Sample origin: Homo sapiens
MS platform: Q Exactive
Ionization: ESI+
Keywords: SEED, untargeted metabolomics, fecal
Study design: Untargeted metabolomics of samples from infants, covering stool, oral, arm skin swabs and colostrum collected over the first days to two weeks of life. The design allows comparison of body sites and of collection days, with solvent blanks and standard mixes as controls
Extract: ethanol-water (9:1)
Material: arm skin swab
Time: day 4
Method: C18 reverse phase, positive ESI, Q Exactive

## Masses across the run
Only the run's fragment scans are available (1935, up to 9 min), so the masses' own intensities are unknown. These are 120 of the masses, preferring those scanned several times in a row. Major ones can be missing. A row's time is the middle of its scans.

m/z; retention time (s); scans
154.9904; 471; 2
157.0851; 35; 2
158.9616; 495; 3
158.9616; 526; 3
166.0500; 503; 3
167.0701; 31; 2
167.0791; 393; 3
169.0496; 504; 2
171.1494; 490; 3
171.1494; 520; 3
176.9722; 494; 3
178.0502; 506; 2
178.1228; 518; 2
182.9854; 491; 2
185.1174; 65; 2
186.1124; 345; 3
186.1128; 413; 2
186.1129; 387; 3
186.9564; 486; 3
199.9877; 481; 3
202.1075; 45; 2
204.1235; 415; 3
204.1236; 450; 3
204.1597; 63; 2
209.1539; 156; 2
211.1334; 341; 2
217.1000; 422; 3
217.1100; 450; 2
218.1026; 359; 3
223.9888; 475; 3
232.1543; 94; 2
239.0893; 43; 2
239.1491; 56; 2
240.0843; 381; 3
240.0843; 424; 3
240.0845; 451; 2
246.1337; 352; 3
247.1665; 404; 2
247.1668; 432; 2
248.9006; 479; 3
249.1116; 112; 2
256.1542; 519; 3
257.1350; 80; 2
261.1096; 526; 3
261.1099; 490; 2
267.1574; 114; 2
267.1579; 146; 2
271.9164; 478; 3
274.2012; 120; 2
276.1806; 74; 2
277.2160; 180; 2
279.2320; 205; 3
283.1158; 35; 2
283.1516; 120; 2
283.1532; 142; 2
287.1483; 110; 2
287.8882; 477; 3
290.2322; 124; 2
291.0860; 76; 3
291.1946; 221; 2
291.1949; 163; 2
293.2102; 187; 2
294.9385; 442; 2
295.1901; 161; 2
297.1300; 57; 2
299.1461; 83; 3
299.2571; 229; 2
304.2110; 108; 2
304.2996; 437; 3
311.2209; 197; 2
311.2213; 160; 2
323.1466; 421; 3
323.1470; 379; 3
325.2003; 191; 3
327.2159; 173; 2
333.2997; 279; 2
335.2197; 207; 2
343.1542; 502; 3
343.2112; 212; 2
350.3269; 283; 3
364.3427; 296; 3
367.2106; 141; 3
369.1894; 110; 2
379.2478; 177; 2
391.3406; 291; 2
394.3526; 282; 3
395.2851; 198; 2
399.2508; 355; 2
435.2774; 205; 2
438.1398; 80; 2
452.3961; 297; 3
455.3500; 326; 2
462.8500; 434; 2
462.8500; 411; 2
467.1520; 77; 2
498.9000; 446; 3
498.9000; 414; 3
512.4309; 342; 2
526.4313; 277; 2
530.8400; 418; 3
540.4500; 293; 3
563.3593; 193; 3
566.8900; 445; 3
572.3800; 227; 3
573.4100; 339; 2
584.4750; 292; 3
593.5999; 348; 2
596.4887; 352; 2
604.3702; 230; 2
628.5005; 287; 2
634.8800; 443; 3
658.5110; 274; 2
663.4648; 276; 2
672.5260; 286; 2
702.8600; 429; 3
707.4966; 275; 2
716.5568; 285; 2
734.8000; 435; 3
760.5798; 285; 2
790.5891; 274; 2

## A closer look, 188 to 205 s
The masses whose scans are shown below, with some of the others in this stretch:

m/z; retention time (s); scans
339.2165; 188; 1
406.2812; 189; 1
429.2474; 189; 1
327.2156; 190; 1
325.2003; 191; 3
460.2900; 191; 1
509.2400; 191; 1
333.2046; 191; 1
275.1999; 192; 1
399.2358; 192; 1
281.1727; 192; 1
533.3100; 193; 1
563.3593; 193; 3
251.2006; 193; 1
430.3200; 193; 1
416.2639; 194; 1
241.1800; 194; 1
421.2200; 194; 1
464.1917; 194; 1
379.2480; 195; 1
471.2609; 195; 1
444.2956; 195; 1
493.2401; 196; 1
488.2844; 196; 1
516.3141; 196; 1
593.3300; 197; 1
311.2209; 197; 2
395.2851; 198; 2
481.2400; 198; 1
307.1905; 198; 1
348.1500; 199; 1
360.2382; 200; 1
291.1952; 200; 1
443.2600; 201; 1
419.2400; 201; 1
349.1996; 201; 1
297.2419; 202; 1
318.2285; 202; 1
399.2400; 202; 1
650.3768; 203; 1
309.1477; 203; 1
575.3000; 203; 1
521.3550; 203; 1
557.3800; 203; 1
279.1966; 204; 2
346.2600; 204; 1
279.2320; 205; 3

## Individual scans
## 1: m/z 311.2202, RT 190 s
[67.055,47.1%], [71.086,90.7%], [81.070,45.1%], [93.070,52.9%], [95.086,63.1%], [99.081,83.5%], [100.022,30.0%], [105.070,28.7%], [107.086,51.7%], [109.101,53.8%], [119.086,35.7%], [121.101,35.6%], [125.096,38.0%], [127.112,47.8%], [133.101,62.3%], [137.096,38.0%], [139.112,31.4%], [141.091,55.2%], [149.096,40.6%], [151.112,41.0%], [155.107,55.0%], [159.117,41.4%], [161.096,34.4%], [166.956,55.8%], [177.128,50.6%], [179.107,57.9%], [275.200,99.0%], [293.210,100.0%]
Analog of FA 18:2;O; mass difference +13.9793, +O -H2. Ion C18H31O4+, neutral C18H30O4. Treat the relationship as a lead only.
Peak assignments:
- m/z 293.210 C18H29O3+ loss of H2O
- m/z 275.200 C18H27O2+ loss of 2 H2O
- m/z 179.107 C11H15O2+
- m/z 177.128 C12H17O+
- m/z 161.096 C11H13O+
- m/z 151.112 C10H15O+
- m/z 149.096 C10H13O+
- m/z 141.091 C8H13O2+
- m/z 137.096 C9H13O+
- m/z 133.101 C10H13+
- m/z 127.112 C8H15O+
- m/z 119.086 C9H11+
- m/z 109.101 C8H13+
- m/z 107.086 C8H11+
- m/z 105.070 C8H9+
- m/z 99.081 C6H11O+
- m/z 95.086 C7H11+
- m/z 93.070 C7H9+
- m/z 81.070 C6H9+
- m/z 71.086 C5H11+
- m/z 67.055 C5H7+

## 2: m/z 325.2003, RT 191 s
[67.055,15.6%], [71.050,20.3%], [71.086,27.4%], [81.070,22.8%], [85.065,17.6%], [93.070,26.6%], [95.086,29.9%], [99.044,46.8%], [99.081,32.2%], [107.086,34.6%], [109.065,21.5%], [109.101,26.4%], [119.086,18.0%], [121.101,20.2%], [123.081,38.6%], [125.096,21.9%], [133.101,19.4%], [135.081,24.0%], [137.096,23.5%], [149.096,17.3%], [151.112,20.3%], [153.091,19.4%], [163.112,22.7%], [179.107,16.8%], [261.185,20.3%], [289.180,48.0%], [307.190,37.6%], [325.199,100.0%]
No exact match. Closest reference: FA 18:2;O3 ([M+H-2H2O]+ 293.2111), shifted by +31.9898 (+O2). That gives C18H29O5+. The scaffold is a hypothesis.
Peak assignments:
- m/z 325.199 C18H29O5+ (precursor)
- m/z 307.190 C18H27O4+ loss of H2O
- m/z 289.180 C18H25O3+ loss of 2 H2O
- m/z 261.185 C17H25O2+ loss of CH2O2 + H2O
- m/z 179.107 C11H15O2+
- m/z 163.112 C11H15O+
- m/z 153.091 C9H13O2+
- m/z 151.112 C10H15O+
- m/z 149.096 C10H13O+
- m/z 137.096 C9H13O+
- m/z 135.081 C9H11O+
- m/z 133.101 C10H13+
- m/z 119.086 C9H11+
- m/z 109.101 C8H13+
- m/z 109.065 C7H9O+
- m/z 107.086 C8H11+
- m/z 99.044 C5H7O2+
- m/z 95.086 C7H11+
- m/z 93.070 C7H9+
- m/z 81.070 C6H9+
- m/z 67.055 C5H7+

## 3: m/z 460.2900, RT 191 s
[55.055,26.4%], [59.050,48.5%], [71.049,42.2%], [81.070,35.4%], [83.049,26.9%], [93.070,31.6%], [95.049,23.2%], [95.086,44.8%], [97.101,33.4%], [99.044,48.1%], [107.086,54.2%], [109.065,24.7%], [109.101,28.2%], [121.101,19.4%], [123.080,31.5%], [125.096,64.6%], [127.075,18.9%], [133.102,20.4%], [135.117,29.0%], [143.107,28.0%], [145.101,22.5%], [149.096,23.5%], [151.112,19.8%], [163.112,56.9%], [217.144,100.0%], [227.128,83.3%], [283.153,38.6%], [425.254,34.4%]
Likely formula C23H38O8 ([M+NH4]+, ion C23H42NO8+). Estimated probability 0.97.
Peak assignments:
- m/z 425.254 C23H37O7+ loss of H2O + NH3
- m/z 283.153 C15H23O5+
- m/z 227.128 C12H19O4+
- m/z 217.144 C11H21O4+
- m/z 163.112 C11H15O+
- m/z 151.112 C10H15O+
- m/z 149.096 C10H13O+
- m/z 145.101 C11H13+
- m/z 143.107 C8H15O2+
- m/z 135.117 C10H15+
- m/z 133.102 C10H13+
- m/z 127.075 C7H11O2+
- m/z 109.101 C8H13+
- m/z 109.065 C7H9O+
- m/z 107.086 C8H11+
- m/z 99.044 C5H7O2+
- m/z 97.101 C7H13+
- m/z 95.086 C7H11+
- m/z 95.049 C6H7O+
- m/z 93.070 C7H9+
- m/z 83.049 C5H7O+
- m/z 81.070 C6H9+
- m/z 71.049 C4H7O+
- m/z 59.050 C3H7O+
- m/z 55.055 C4H7+

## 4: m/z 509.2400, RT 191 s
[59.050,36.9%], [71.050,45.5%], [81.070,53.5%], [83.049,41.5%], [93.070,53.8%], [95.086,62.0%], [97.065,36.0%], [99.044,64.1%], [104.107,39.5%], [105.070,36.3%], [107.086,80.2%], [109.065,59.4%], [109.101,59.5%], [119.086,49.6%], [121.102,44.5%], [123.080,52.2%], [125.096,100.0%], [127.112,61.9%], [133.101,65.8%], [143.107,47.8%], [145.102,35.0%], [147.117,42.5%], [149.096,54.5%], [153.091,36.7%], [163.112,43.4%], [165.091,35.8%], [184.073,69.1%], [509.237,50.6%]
Fragments with one fitting formula: 147.117 C11H15+, 145.102 C11H13+, 133.101 C10H13+, 119.086 C9H11+, 109.101 C8H13+, 107.086 C8H11+, 105.070 C8H9+, 104.107 C5H14NO+, 95.086 C7H11+, 93.070 C7H9+, 81.070 C6H9+, 71.050 C4H7O+, 59.050 C3H7O+. Commonly read as 104.107 (choline), though other structures fit. No formula scored well. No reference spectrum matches.

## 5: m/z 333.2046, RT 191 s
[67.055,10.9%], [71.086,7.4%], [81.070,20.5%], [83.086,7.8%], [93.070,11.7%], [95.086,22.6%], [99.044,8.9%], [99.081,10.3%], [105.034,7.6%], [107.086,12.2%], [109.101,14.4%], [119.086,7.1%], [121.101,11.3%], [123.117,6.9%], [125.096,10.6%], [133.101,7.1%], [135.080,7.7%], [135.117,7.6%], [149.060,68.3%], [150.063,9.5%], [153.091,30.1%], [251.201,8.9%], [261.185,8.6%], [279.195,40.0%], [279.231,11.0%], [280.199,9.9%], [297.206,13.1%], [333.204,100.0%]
Composition C18H30NaO4+; not identified further. This ion alone may not settle the call. Estimated probability 0.98.
Peak assignments:
- m/z 333.204 C18H30NaO4+ (precursor)
- m/z 297.206 C17H29O4+ loss of CHNa
- m/z 279.195 C17H27O3+ loss of CH3NaO
- m/z 261.185 C17H25O2+
- m/z 251.201 C16H27O2+ loss of C2H3NaO2
- m/z 153.091 C9H13O2+
- m/z 149.060 C9H9O2+
- m/z 135.117 C10H15+
- m/z 135.080 C9H11O+
- m/z 133.101 C10H13+
- m/z 123.117 C9H15+
- m/z 119.086 C9H11+
- m/z 109.101 C8H13+
- m/z 107.086 C8H11+
- m/z 105.034 C7H5O+
- m/z 99.081 C6H11O+
- m/z 99.044 C5H7O2+
- m/z 95.086 C7H11+
- m/z 93.070 C7H9+
- m/z 83.086 C6H11+
- m/z 81.070 C6H9+
- m/z 71.086 C5H11+
- m/z 67.055 C5H7+

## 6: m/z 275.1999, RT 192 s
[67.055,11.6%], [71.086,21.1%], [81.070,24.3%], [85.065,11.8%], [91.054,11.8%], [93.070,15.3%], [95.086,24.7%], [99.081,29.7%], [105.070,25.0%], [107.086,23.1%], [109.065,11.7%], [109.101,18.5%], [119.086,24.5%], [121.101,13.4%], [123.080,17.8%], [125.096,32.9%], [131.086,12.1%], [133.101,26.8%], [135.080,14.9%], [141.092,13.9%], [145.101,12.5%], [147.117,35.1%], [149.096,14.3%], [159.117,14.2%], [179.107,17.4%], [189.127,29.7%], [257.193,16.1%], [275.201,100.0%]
Composition C18H27O2+; not identified further. Estimated probability 1.00.
Peak assignments:
- m/z 275.201 C18H27O2+ (precursor)
- m/z 189.127 C13H17O+ loss of C5H10O
- m/z 179.107 C11H15O2+ loss of C7H12
- m/z 159.117 C12H15+
- m/z 149.096 C10H13O+
- m/z 147.117 C11H15+
- m/z 145.101 C11H13+
- m/z 141.092 C8H13O2+
- m/z 135.080 C9H11O+
- m/z 133.101 C10H13+
- m/z 131.086 C10H11+
- m/z 119.086 C9H11+
- m/z 109.101 C8H13+
- m/z 109.065 C7H9O+
- m/z 107.086 C8H11+
- m/z 105.070 C8H9+
- m/z 99.081 C6H11O+
- m/z 95.086 C7H11+
- m/z 93.070 C7H9+
- m/z 91.054 C7H7+
- m/z 85.065 C5H9O+
- m/z 81.070 C6H9+
- m/z 71.086 C5H11+
- m/z 67.055 C5H7+

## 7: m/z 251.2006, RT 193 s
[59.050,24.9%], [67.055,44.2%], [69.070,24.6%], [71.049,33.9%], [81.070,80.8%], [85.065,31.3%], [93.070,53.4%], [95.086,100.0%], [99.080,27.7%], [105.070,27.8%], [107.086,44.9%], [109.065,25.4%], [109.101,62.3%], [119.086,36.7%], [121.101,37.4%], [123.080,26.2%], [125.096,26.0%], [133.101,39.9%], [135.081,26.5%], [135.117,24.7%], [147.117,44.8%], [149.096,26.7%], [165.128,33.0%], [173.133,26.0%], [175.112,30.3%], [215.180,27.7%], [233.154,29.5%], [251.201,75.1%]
Composition C16H27O2+; not identified further. Estimated probability 1.00.
Peak assignments:
- m/z 251.201 C16H27O2+ (precursor)
- m/z 215.180 C16H23+ loss of 2 H2O
- m/z 173.133 C13H17+
- m/z 165.128 C11H17O+ loss of C5H10O
- m/z 149.096 C10H13O+
- m/z 147.117 C11H15+
- m/z 135.117 C10H15+
- m/z 135.081 C9H11O+
- m/z 133.101 C10H13+
- m/z 119.086 C9H11+
- m/z 109.101 C8H13+
- m/z 109.065 C7H9O+
- m/z 107.086 C8H11+
- m/z 105.070 C8H9+
- m/z 99.080 C6H11O+
- m/z 95.086 C7H11+
- m/z 93.070 C7H9+
- m/z 85.065 C5H9O+
- m/z 81.070 C6H9+
- m/z 71.049 C4H7O+
- m/z 69.070 C5H9+
- m/z 67.055 C5H7+
- m/z 59.050 C3H7O+

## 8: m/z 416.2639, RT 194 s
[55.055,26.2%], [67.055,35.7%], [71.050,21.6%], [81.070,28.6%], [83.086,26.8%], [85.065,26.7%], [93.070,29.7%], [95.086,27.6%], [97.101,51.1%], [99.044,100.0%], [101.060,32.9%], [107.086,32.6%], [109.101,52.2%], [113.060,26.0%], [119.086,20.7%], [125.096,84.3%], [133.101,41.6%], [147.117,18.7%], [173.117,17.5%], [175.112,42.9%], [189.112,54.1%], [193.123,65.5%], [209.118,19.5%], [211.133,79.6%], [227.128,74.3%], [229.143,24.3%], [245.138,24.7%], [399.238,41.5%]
Likely formula C21H34O7 ([M+NH4]+, ion C21H38NO7+). Estimated probability 0.97.
Peak assignments:
- m/z 399.238 C21H35O7+ loss of NH3
- m/z 245.138 C12H21O5+
- m/z 229.143 C12H21O4+
- m/z 227.128 C12H19O4+
- m/z 211.133 C12H19O3+
- m/z 209.118 C12H17O3+
- m/z 193.123 C12H17O2+
- m/z 189.112 C9H17O4+
- m/z 175.112 C12H15O+
- m/z 173.117 C9H17O3+
- m/z 147.117 C11H15+
- m/z 133.101 C10H13+
- m/z 119.086 C9H11+
- m/z 113.060 C6H9O2+
- m/z 109.101 C8H13+
- m/z 107.086 C8H11+
- m/z 101.060 C5H9O2+
- m/z 99.044 C5H7O2+
- m/z 97.101 C7H13+
- m/z 95.086 C7H11+
- m/z 93.070 C7H9+
- m/z 85.065 C5H9O+
- m/z 83.086 C6H11+
- m/z 81.070 C6H9+
- m/z 71.050 C4H7O+
- m/z 67.055 C5H7+
- m/z 55.055 C4H7+

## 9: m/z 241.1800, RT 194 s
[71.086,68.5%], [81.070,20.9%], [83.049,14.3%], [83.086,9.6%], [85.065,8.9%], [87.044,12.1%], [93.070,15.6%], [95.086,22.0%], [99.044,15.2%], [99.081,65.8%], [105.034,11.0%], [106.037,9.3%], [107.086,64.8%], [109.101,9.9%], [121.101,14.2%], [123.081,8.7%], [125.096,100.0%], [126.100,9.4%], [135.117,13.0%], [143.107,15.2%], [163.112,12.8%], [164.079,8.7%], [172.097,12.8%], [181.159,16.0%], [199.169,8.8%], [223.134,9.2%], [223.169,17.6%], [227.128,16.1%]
Likely formula C14H24O3 ([M+H]+, ion C14H25O3+). Estimated probability 0.81.
Peak assignments:
- m/z 223.169 C14H23O2+ loss of H2O
- m/z 199.169 C12H23O2+ loss of C2H2O
- m/z 181.159 C12H21O+ loss of C2H4O2
- m/z 163.112 C11H15O+
- m/z 143.107 C8H15O2+ loss of C6H10O
- m/z 135.117 C10H15+
- m/z 109.101 C8H13+
- m/z 107.086 C8H11+
- m/z 105.034 C7H5O+
- m/z 99.081 C6H11O+
- m/z 99.044 C5H7O2+
- m/z 95.086 C7H11+
- m/z 93.070 C7H9+
- m/z 87.044 C4H7O2+
- m/z 85.065 C5H9O+
- m/z 83.086 C6H11+
- m/z 83.049 C5H7O+
- m/z 81.070 C6H9+
- m/z 71.086 C5H11+

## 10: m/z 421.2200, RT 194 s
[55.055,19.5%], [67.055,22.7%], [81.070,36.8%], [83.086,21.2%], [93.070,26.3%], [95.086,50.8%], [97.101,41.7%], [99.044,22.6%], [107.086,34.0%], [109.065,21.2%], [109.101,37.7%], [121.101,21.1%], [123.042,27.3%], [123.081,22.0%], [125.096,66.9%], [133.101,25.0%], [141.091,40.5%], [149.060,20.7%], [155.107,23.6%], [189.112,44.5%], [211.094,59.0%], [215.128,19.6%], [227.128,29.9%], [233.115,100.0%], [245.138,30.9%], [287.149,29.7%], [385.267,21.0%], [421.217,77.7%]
Elutes with scan 8, and together they fit one molecule, C21H34O7, as [M+NH4]+ there and [M+Na]+ here. That would make the ion C21H34NaO7+.
Peak assignments:
- m/z 421.217 C21H34NaO7+ (precursor)
- m/z 287.149 C14H23O6+
- m/z 233.115 C12H18NaO3+
- m/z 227.128 C12H19O4+
- m/z 215.128 C11H19O4+
- m/z 211.094 C9H16NaO4+
- m/z 189.112 C9H17O4+
- m/z 155.107 C9H15O2+
- m/z 149.060 C9H9O2+
- m/z 141.091 C8H13O2+
- m/z 133.101 C10H13+
- m/z 123.042 C5H8NaO2+
- m/z 109.101 C8H13+
- m/z 109.065 C7H9O+
- m/z 107.086 C8H11+
- m/z 99.044 C5H7O2+
- m/z 97.101 C7H13+
- m/z 95.086 C7H11+
- m/z 93.070 C7H9+
- m/z 83.086 C6H11+
- m/z 81.070 C6H9+
- m/z 67.055 C5H7+
- m/z 55.055 C4H7+

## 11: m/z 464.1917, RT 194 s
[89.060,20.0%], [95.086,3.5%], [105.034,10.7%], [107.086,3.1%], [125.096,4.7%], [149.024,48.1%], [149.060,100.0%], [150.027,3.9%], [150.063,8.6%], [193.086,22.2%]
Likely formula C23H26O9 ([M+NH4]+, ion C23H30NO9+). Estimated probability 0.97. Class: Benzene and substituted derivatives.
Peak assignments:
- m/z 193.086 C11H13O3+
- m/z 149.060 C9H9O2+
- m/z 149.024 C8H5O3+
- m/z 105.034 C7H5O+
- m/z 89.060 C4H9O2+
Candidates for C23H26O9 [M+NH4]+, with the chance of each:
- O=C(OCCOCCOC(=O)c1ccccc1C(=O)OCCOCCO)c1ccccc1 (in silico): 23%
- not listed: 77%

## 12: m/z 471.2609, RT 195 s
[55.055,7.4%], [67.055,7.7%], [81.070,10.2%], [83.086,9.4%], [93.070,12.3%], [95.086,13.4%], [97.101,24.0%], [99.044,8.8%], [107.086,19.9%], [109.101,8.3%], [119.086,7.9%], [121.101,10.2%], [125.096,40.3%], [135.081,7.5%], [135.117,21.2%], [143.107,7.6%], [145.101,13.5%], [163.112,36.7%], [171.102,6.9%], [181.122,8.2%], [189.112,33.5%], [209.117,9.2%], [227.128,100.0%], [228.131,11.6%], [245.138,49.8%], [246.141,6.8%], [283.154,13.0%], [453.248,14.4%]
Likely formula C24H38O9 ([M+H]+, ion C24H39O9+). Estimated probability 0.83.
Peak assignments:
- m/z 453.248 C24H37O8+ loss of H2O
- m/z 283.154 C15H23O5+
- m/z 245.138 C12H21O5+
- m/z 227.128 C12H19O4+
- m/z 209.117 C12H17O3+
- m/z 189.112 C9H17O4+
- m/z 181.122 C11H17O2+
- m/z 171.102 C9H15O3+
- m/z 163.112 C11H15O+
- m/z 145.101 C11H13+
- m/z 143.107 C8H15O2+
- m/z 135.117 C10H15+
- m/z 135.081 C9H11O+
- m/z 119.086 C9H11+
- m/z 109.101 C8H13+
- m/z 107.086 C8H11+
- m/z 99.044 C5H7O2+
- m/z 97.101 C7H13+
- m/z 95.086 C7H11+
- m/z 93.070 C7H9+
- m/z 83.086 C6H11+
- m/z 81.070 C6H9+
- m/z 67.055 C5H7+
- m/z 55.055 C4H7+

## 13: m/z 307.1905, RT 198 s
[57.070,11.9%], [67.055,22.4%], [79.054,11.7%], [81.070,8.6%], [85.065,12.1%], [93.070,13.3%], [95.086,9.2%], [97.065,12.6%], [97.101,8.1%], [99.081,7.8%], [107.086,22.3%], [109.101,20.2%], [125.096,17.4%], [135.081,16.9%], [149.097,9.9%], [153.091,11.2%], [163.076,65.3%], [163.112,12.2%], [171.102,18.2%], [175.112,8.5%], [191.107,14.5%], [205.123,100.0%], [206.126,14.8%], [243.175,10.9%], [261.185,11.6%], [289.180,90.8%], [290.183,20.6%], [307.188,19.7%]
Composition C18H27O4+; not identified further. Estimated probability 1.00.
Peak assignments:
- m/z 307.188 C18H27O4+ (precursor)
- m/z 289.180 C18H25O3+ loss of H2O
- m/z 261.185 C17H25O2+ loss of CH2O2
- m/z 243.175 C17H23O+ loss of CH2O2 + H2O
- m/z 205.123 C13H17O2+
- m/z 191.107 C12H15O2+
- m/z 175.112 C12H15O+
- m/z 171.102 C9H15O3+
- m/z 163.112 C11H15O+
- m/z 163.076 C10H11O2+
- m/z 153.091 C9H13O2+
- m/z 149.097 C10H13O+
- m/z 135.081 C9H11O+
- m/z 109.101 C8H13+
- m/z 107.086 C8H11+
- m/z 99.081 C6H11O+
- m/z 97.101 C7H13+
- m/z 97.065 C6H9O+
- m/z 95.086 C7H11+
- m/z 93.070 C7H9+
- m/z 85.065 C5H9O+
- m/z 81.070 C6H9+
- m/z 79.054 C6H7+
- m/z 67.055 C5H7+
- m/z 57.070 C4H9+

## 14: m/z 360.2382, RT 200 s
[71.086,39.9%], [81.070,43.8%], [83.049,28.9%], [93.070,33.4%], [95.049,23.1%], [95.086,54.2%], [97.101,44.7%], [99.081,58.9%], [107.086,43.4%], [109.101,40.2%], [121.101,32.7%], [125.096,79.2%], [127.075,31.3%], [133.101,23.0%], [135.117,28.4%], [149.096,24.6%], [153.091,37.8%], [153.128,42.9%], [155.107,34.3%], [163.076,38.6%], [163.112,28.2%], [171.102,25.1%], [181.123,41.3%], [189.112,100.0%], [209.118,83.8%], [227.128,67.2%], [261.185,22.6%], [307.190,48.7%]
Likely formula C18H30O6 ([M+NH4]+, ion C18H34NO6+). Estimated probability 0.98.
Peak assignments:
- m/z 307.190 C18H27O4+ loss of 2 H2O + NH3
- m/z 261.185 C17H25O2+
- m/z 227.128 C12H19O4+
- m/z 189.112 C9H17O4+
- m/z 181.123 C11H17O2+
- m/z 171.102 C9H15O3+
- m/z 163.112 C11H15O+
- m/z 163.076 C10H11O2+
- m/z 155.107 C9H15O2+
- m/z 153.128 C10H17O+
- m/z 153.091 C9H13O2+
- m/z 149.096 C10H13O+
- m/z 135.117 C10H15+
- m/z 133.101 C10H13+
- m/z 127.075 C7H11O2+
- m/z 109.101 C8H13+
- m/z 107.086 C8H11+
- m/z 99.081 C6H11O+
- m/z 97.101 C7H13+
- m/z 95.086 C7H11+
- m/z 95.049 C6H7O+
- m/z 93.070 C7H9+
- m/z 83.049 C5H7O+
- m/z 81.070 C6H9+
- m/z 71.086 C5H11+

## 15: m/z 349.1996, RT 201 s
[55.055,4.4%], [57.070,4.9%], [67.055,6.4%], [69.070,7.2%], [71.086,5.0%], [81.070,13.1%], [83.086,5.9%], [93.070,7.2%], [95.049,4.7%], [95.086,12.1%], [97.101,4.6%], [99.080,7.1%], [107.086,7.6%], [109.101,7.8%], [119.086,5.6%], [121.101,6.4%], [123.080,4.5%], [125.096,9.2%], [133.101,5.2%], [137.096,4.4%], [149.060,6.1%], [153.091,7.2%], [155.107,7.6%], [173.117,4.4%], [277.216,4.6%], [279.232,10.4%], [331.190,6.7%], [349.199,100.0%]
Ion formula probably C20H29O5+. This scan alone may not settle the call. Estimated probability 0.82.
Peak assignments:
- m/z 349.199 C20H29O5+ (precursor)
- m/z 331.190 C20H27O4+ loss of H2O
- m/z 277.216 C18H29O2+ loss of C2O3
- m/z 173.117 C9H17O3+
- m/z 155.107 C9H15O2+
- m/z 153.091 C9H13O2+
- m/z 149.060 C9H9O2+
- m/z 137.096 C9H13O+
- m/z 133.101 C10H13+
- m/z 119.086 C9H11+
- m/z 109.101 C8H13+
- m/z 107.086 C8H11+
- m/z 99.080 C6H11O+
- m/z 97.101 C7H13+
- m/z 95.086 C7H11+
- m/z 95.049 C6H7O+
- m/z 93.070 C7H9+
- m/z 83.086 C6H11+
- m/z 81.070 C6H9+
- m/z 71.086 C5H11+
- m/z 69.070 C5H9+
- m/z 67.055 C5H7+
- m/z 57.070 C4H9+
- m/z 55.055 C4H7+

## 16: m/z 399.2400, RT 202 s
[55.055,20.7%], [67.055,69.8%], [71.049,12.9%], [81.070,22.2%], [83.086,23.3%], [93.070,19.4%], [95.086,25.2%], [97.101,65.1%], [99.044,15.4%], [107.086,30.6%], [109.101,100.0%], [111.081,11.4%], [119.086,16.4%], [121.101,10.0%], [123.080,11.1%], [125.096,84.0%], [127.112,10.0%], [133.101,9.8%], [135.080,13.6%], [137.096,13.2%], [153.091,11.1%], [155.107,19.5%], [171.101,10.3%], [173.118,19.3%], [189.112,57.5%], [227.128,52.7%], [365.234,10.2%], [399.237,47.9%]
Ion formula probably C21H35O7+. This scan alone may not settle the call. Estimated probability 0.68.
Peak assignments:
- m/z 399.237 C21H35O7+ (precursor)
- m/z 227.128 C12H19O4+
- m/z 189.112 C9H17O4+
- m/z 173.118 C9H17O3+
- m/z 171.101 C9H15O3+
- m/z 155.107 C9H15O2+
- m/z 153.091 C9H13O2+
- m/z 137.096 C9H13O+
- m/z 135.080 C9H11O+
- m/z 133.101 C10H13+
- m/z 127.112 C8H15O+
- m/z 119.086 C9H11+
- m/z 111.081 C7H11O+
- m/z 109.101 C8H13+
- m/z 107.086 C8H11+
- m/z 99.044 C5H7O2+
- m/z 97.101 C7H13+
- m/z 95.086 C7H11+
- m/z 93.070 C7H9+
- m/z 83.086 C6H11+
- m/z 81.070 C6H9+
- m/z 71.049 C4H7O+
- m/z 67.055 C5H7+
- m/z 55.055 C4H7+

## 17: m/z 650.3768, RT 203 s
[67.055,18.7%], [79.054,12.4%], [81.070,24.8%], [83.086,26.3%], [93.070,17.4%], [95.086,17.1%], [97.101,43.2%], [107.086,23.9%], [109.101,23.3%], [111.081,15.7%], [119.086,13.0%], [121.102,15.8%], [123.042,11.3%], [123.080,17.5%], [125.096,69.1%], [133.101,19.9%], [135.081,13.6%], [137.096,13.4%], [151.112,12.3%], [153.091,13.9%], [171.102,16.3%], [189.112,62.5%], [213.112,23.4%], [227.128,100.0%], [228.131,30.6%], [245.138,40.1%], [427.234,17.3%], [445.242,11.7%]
Ion formula probably C31H56NO13+.
Peak assignments:
- m/z 445.242 C22H37O9+
- m/z 427.234 C22H35O8+
- m/z 245.138 C12H21O5+
- m/z 227.128 C12H19O4+
- m/z 213.112 C11H17O4+
- m/z 189.112 C9H17O4+
- m/z 171.102 C9H15O3+
- m/z 153.091 C9H13O2+
- m/z 151.112 C10H15O+
- m/z 137.096 C9H13O+
- m/z 135.081 C9H11O+
- m/z 133.101 C10H13+
- m/z 119.086 C9H11+
- m/z 111.081 C7H11O+
- m/z 109.101 C8H13+
- m/z 107.086 C8H11+
- m/z 97.101 C7H13+
- m/z 95.086 C7H11+
- m/z 93.070 C7H9+
- m/z 83.086 C6H11+
- m/z 81.070 C6H9+
- m/z 79.054 C6H7+
- m/z 67.055 C5H7+

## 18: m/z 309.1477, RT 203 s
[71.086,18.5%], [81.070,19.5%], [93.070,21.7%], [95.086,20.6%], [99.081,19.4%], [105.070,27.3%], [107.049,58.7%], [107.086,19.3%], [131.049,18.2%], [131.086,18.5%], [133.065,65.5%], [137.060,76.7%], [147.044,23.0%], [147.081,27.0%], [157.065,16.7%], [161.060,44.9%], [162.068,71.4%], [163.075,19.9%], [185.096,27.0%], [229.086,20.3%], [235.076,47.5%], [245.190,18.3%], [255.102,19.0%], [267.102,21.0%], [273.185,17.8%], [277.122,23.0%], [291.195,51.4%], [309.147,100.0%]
Ion formula probably C20H21O3+. Estimated probability 0.81.
Peak assignments:
- m/z 309.147 C20H21O3+ (precursor)
- m/z 277.122 C19H17O2+ loss of CH4O
- m/z 267.102 C17H15O3+ loss of C3H6
- m/z 255.102 C16H15O3+ loss of C4H6
- m/z 235.076 C16H11O2+ loss of C4H10O
- m/z 229.086 C14H13O3+ loss of C6H8
- m/z 185.096 C13H13O+
- m/z 163.075 C10H11O2+
- m/z 162.068 C10H10O2+•
- m/z 161.060 C10H9O2+
- m/z 157.065 C11H9O+
- m/z 147.081 C10H11O+
- m/z 147.044 C9H7O2+
- m/z 137.060 C8H9O2+
- m/z 133.065 C9H9O+
- m/z 131.086 C10H11+
- m/z 131.049 C9H7O+
- m/z 107.086 C8H11+
- m/z 107.049 C7H7O+
- m/z 105.070 C8H9+
- m/z 99.081 C6H11O+
- m/z 95.086 C7H11+
- m/z 93.070 C7H9+
- m/z 81.070 C6H9+
- m/z 71.086 C5H11+
Candidates for C20H22O4 [M+H-H2O]+, with the chance of each:
- Galeon, COc1cc2ccc1Oc1cc(ccc1O)CCC(=O)CCCC2: 11%
- not listed: 89%

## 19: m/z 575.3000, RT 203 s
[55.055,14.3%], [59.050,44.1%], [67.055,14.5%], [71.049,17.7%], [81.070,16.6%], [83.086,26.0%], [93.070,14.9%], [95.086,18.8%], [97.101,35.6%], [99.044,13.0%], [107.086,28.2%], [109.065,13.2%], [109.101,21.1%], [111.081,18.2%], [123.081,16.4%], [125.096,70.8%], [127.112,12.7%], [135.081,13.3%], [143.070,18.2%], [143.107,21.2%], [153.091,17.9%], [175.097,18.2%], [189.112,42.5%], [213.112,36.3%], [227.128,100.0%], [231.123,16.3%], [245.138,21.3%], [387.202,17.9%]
Fragments with one fitting formula: 109.101 C8H13+, 107.086 C8H11+, 97.101 C7H13+, 95.086 C7H11+, 93.070 C7H9+, 83.086 C6H11+, 81.070 C6H9+, 67.055 C5H7+, 59.050 C3H7O+, 55.055 C4H7+. Ranked ion formulas (unconfirmed): C35H43O7+ 0.21. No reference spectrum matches.

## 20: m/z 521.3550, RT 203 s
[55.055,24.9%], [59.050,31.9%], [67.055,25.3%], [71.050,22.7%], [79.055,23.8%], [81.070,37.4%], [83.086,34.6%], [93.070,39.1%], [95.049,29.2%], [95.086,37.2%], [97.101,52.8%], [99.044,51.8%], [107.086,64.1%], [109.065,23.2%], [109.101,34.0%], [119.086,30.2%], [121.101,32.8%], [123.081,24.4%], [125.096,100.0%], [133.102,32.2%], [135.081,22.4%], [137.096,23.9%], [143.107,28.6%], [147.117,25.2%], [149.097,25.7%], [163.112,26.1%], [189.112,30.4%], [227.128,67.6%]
Fragments with one fitting formula: 149.097 C10H13O+, 147.117 C11H15+, 133.102 C10H13+, 119.086 C9H11+, 109.101 C8H13+, 107.086 C8H11+, 97.101 C7H13+, 95.086 C7H11+, 93.070 C7H9+, 83.086 C6H11+, 81.070 C6H9+, 79.055 C6H7+, 67.055 C5H7+, 59.050 C3H7O+, 55.055 C4H7+. No formula scored well. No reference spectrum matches.

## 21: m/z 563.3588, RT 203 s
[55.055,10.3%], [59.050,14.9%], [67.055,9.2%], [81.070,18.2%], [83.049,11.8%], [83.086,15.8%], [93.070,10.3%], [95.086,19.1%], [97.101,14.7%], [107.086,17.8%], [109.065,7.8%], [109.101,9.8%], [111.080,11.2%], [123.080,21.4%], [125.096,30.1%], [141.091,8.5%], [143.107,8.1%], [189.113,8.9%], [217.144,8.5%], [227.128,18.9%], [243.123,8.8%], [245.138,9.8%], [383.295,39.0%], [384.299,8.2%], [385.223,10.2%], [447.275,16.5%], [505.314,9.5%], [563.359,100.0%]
Neutral losses: C6H12O6 to 383.295. Fragments with one fitting formula: 109.101 C8H13+, 107.086 C8H11+, 97.101 C7H13+, 95.086 C7H11+, 93.070 C7H9+, 83.086 C6H11+, 81.070 C6H9+, 67.055 C5H7+, 59.050 C3H7O+, 55.055 C4H7+. Ranked ion formulas (unconfirmed): C32H51O8+ 0.36. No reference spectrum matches.

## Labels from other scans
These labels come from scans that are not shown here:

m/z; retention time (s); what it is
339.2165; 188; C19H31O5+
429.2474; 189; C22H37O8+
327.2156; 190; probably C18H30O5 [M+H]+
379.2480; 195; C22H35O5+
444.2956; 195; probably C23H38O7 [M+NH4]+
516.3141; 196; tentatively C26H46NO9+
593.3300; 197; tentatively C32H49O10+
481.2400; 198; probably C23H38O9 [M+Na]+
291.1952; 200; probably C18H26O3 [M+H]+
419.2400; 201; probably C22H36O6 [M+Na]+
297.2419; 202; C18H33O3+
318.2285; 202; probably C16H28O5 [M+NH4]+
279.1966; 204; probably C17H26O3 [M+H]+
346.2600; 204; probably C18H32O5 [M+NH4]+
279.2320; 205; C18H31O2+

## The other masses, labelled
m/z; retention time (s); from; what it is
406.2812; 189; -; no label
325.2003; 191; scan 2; C18H29O5+
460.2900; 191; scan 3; probably C23H38O8 [M+NH4]+
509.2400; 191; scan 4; no label
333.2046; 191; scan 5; probably C18H30NaO4+
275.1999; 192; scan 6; C18H27O2+
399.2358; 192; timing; probably [M+H]+ of the molecule that gives 416.2639 (C21H34O7)
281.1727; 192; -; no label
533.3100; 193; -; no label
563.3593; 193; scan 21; no label
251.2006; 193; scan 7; C16H27O2+
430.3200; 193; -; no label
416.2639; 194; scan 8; probably C21H34O7 [M+NH4]+
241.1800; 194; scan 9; probably C14H24O3 [M+H]+
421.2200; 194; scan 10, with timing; probably [M+Na]+ of the molecule that gives 416.2639 (C21H34O7)
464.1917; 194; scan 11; probably C23H26O9 [M+NH4]+
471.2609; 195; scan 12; probably C24H38O9 [M+H]+
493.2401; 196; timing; probably [M+Na]+ of the molecule that gives 471.2609 (C24H38O9)
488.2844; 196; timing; probably [M+NH4]+ of the molecule that gives 471.2609 (C24H38O9)
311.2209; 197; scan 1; C18H31O4+
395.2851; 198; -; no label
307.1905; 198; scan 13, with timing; probably [M+H-2H2O]+ of the molecule that gives 360.2382 (C18H30O6)
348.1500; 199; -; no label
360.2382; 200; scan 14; probably C18H30O6 [M+NH4]+
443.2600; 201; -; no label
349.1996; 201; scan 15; tentatively C20H29O5+
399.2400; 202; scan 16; tentatively C21H35O7+
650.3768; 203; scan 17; tentatively C31H56NO13+
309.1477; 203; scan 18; tentatively C20H21O3+
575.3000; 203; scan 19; no label
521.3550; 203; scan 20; no label
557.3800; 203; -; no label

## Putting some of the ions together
- At 194 s, 3 masses probably come from one molecule, C21H34O7: 416.2639 [M+NH4]+, 399.2358 [M+H]+ and 421.2200 [M+Na]+.
- At 195 s, 3 masses probably come from one molecule, C24H38O9: 471.2609 [M+H]+, 493.2401 [M+Na]+ and 488.2844 [M+NH4]+.
- At 200 s, 2 masses probably come from one molecule, C18H30O6: 360.2382 [M+NH4]+ and 307.1905 [M+H-2H2O]+.